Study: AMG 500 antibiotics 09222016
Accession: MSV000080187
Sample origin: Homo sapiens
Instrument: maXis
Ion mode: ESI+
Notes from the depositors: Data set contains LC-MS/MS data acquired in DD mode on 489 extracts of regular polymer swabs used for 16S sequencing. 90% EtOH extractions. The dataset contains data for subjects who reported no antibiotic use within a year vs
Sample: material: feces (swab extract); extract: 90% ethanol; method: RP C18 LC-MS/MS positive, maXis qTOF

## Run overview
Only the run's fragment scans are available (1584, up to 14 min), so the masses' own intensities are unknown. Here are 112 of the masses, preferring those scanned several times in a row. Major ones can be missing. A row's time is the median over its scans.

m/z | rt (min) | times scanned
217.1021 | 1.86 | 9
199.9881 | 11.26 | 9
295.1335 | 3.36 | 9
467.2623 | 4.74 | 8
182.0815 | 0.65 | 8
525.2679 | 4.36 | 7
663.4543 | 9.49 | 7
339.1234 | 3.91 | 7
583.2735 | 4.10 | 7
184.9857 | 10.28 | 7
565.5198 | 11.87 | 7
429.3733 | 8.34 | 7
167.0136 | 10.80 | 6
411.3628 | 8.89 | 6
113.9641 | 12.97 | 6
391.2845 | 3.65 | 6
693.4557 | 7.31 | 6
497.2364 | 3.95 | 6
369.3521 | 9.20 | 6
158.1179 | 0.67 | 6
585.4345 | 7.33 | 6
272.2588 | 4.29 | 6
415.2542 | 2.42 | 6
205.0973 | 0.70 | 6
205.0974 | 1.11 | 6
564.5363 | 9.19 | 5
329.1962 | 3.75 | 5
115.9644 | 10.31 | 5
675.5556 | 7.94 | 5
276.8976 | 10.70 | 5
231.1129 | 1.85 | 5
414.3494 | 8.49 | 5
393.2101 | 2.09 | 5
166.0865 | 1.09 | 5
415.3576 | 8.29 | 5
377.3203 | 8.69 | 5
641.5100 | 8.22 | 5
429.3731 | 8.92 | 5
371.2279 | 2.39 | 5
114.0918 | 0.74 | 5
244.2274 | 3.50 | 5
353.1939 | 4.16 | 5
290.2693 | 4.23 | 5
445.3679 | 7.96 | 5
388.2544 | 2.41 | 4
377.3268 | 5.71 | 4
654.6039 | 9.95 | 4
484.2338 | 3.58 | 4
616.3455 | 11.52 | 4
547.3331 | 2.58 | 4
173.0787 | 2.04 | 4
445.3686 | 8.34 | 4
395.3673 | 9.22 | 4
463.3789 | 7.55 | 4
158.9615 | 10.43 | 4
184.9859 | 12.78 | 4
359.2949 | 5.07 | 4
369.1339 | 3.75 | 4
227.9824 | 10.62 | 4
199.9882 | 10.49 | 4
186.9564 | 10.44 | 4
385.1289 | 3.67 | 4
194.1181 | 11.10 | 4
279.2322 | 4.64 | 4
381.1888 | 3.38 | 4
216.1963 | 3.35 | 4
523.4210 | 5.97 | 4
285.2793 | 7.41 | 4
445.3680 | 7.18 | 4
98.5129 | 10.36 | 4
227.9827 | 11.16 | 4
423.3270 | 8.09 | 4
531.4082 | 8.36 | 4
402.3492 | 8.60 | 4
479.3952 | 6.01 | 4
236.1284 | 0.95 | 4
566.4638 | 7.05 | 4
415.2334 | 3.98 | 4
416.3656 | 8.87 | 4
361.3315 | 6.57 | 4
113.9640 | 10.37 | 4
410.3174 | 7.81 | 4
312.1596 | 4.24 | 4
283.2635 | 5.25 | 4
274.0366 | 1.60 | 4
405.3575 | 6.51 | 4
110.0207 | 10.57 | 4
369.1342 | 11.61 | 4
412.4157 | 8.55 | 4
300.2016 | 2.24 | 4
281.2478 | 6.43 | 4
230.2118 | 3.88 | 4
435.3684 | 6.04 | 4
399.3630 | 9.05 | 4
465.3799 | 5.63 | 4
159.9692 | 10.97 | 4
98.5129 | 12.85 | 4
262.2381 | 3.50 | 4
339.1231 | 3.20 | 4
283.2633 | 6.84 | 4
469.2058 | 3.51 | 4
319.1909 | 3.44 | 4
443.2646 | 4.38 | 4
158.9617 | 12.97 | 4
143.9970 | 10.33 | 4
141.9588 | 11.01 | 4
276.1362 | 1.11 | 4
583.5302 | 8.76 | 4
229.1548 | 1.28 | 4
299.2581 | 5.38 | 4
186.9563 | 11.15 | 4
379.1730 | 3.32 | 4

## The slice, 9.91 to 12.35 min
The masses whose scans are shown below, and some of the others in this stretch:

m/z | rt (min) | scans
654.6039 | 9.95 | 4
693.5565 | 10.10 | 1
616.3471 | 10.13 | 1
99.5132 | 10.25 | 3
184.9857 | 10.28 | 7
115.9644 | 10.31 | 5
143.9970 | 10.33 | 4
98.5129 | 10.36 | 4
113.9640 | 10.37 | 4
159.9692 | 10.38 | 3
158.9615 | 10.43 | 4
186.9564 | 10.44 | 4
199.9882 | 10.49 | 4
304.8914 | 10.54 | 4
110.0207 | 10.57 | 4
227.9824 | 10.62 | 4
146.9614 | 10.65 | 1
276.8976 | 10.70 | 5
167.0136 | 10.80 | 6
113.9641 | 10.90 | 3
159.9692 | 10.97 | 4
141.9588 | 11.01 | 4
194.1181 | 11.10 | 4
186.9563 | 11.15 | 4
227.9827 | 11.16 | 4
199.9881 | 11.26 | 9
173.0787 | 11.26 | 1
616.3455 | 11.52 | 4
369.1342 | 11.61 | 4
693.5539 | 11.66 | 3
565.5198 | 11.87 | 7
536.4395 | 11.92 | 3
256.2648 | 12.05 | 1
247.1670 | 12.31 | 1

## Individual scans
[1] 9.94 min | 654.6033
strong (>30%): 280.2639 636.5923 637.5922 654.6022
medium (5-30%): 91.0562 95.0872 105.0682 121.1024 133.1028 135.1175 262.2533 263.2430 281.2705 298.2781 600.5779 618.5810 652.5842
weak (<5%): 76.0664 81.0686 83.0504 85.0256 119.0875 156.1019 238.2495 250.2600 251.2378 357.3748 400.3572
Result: Probably Cer 40:1;O4, C40H79NO5, as [M+H]+. Estimated probability 0.74.
Assigned peaks:
- 654.6022 C40H80NO5+ (precursor)
- 636.5923 C40H78NO4+
- 280.2639 C18H34NO+
- 262.2533 C18H32N+
- 156.1019 C8H14NO2+
- 135.1175 C10H15+
- 121.1024 C9H13+

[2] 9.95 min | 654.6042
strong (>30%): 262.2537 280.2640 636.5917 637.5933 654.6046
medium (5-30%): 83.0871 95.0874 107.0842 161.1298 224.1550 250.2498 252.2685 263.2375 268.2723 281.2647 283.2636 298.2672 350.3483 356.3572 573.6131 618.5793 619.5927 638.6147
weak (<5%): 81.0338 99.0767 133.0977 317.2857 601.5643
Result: C40H80NO5+; most likely C40H79NO5 as [M+H]+. No structure assigned. Estimated probability 0.84.
Assigned peaks:
- 654.6046 C40H80NO5+ (precursor)
- 636.5917 C40H78NO4+
- 283.2636 C18H35O2+
- 280.2640 C18H34NO+
- 263.2375 C18H31O+
- 262.2537 C18H32N+
- 252.2685 C17H34N+
- 81.0338 C5H5O+

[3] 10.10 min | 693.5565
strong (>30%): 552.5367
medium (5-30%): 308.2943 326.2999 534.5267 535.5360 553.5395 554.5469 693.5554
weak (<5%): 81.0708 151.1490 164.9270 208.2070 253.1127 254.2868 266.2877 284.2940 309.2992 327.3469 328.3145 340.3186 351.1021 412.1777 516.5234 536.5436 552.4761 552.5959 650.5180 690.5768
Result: Probably PE-Cer 35:0;O3, C37H77N2O7P, as [M+H]+. Estimated probability 0.88.
Assigned peaks:
- 693.5554 C37H78N2O7P+ (precursor)
- 552.5367 C35H70NO3+
- 534.5267 C35H68NO2+

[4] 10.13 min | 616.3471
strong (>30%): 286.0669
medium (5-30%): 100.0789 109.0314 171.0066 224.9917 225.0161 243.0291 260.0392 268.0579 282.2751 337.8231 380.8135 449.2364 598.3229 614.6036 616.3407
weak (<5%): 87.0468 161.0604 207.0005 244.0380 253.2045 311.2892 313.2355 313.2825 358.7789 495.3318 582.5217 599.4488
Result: Tentative composition C27H55NO12P+. A better scan would help confirm this.

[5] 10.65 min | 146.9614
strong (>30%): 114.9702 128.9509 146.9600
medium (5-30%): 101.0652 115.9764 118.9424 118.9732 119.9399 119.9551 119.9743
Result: Likely inorganic or metal-containing ion. Estimated probability 0.80.

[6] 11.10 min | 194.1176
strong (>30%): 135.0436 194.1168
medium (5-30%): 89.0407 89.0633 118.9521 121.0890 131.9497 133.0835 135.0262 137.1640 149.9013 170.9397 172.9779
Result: C11H16NO2+; most likely C11H15NO2 as [M+H]+. No structure assigned.

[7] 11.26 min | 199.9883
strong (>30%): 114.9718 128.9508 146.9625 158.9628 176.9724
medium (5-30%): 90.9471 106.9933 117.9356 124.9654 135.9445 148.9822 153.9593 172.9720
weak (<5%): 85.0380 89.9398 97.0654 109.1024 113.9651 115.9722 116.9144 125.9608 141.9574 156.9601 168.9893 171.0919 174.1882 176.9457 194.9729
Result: Likely inorganic or metal-containing ion. Estimated probability 0.80.

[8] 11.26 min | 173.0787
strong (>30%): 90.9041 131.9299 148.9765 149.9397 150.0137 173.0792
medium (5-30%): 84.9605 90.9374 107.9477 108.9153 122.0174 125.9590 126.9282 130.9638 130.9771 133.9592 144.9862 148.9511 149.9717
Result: Tentative composition C6H14NaO4+. A better scan would help confirm this. Some main peaks are unassigned, so the spectrum may be mixed.

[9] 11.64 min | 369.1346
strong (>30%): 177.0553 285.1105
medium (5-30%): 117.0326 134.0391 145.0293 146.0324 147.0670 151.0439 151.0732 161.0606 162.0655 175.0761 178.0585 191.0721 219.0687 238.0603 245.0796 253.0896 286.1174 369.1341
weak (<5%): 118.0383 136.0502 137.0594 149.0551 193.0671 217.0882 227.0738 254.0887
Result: C21H21O6+; most likely C21H20O6 as [M+H]+. No structure assigned. A better scan would help confirm this. Estimated probability 0.76.
Assigned peaks:
- 369.1341 C21H21O6+ (precursor)
- 177.0553 C10H9O3+
- 175.0761 C11H11O2+
- 161.0606 C10H9O2+
- 145.0293 C9H5O2+
- 137.0594 C8H9O2+
Possible structures for C21H20O6 [M+H]+ (probability):
- COc1cc(C=CC(=O)CC(=O)C=Cc2cccc(O)c2OC)ccc1O (0.13)
- COc1ccc(C=CC(=O)CC(=O)C=Cc2cccc(O)c2OC)cc1O (0.06)
- 1,7-bis(3-hydroxy-4-methoxyphenyl)hepta-1,6-diene-3,5-dione, COc1ccc(C=CC(=O)CC(=O)C=Cc2ccc(OC)c(O)c2)cc1O (0.05)
- curcumin, COc1cc(C=CC(=O)CC(=O)C=Cc2ccc(O)c(OC)c2)ccc1O (0.04)
- none of these (0.72)

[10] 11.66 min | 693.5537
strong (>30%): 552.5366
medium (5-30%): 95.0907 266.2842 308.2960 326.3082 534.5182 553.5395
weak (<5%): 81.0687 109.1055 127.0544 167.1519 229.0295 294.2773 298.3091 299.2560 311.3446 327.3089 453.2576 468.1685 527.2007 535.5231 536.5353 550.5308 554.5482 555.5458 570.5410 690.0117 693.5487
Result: Probably PE-Cer 35:0;O3, C37H77N2O7P, as [M+H]+. Estimated probability 0.88.
Assigned peaks:
- 693.5487 C37H78N2O7P+ (precursor)
- 552.5366 C35H70NO3+
- 308.2960 C20H38NO+
- 266.2842 C18H36N+

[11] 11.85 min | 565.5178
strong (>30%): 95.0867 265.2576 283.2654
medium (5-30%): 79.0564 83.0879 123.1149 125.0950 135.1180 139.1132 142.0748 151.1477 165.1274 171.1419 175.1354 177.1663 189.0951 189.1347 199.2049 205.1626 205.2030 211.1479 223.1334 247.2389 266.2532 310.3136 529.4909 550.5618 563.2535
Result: Ion formula C36H69O4+; adduct and structure open. A better scan would help confirm this. Some main peaks are unassigned, so the spectrum may be mixed.

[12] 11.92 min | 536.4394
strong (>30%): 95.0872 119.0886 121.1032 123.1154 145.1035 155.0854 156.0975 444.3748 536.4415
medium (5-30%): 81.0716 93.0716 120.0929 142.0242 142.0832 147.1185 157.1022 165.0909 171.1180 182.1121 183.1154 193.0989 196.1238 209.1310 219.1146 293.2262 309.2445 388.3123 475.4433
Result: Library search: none. No confident formula. Small ions: 155.0854 C12H11+.

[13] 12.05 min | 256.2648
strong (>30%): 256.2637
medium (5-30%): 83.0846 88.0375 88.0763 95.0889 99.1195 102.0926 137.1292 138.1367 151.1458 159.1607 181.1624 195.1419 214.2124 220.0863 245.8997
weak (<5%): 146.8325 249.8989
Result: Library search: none. No confident formula. Small ions: 88.0763 C4H10NO+.

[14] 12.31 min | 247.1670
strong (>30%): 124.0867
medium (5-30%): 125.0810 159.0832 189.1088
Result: Tentative composition C12H19N6+. Estimated probability 0.74.
Assigned peaks:
- 124.0867 C6H10N3+

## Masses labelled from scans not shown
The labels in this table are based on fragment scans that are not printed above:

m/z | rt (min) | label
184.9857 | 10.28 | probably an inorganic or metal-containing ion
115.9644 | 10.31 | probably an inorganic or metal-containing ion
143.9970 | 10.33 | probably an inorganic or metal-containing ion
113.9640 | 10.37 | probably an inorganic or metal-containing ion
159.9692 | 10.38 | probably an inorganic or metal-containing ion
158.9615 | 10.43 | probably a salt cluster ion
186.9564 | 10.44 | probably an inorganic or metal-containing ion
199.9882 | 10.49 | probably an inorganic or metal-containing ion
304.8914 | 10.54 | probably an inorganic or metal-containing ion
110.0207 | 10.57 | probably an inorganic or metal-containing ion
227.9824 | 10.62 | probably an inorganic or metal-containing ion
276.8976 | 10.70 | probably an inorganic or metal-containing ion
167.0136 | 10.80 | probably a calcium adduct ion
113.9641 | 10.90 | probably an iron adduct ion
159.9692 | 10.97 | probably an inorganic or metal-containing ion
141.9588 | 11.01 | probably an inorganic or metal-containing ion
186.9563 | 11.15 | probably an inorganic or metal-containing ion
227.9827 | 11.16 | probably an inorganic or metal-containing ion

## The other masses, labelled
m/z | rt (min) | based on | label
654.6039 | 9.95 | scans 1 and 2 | likely Cer 40:1;O4, C40H79NO5 [M+H]+
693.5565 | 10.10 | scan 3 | likely PE-Cer 35:0;O3, C37H77N2O7P [M+H]+
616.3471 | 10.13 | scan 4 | tentatively C27H55NO12P+
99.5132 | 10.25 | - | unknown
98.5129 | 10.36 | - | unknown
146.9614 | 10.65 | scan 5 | probably an inorganic or metal-containing ion
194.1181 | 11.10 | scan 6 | probably C11H15NO2 [M+H]+
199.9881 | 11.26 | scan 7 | probably an inorganic or metal-containing ion
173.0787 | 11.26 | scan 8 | tentatively C6H14NaO4+ (the spectrum may be mixed)
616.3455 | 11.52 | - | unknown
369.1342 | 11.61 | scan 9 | probably C21H20O6 [M+H]+
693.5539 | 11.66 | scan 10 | likely PE-Cer 35:0;O3, C37H77N2O7P [M+H]+
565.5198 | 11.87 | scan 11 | probably C36H69O4+ (the spectrum may be mixed)
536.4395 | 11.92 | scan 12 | unknown
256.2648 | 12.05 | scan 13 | unknown
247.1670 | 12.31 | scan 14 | tentatively C12H19N6+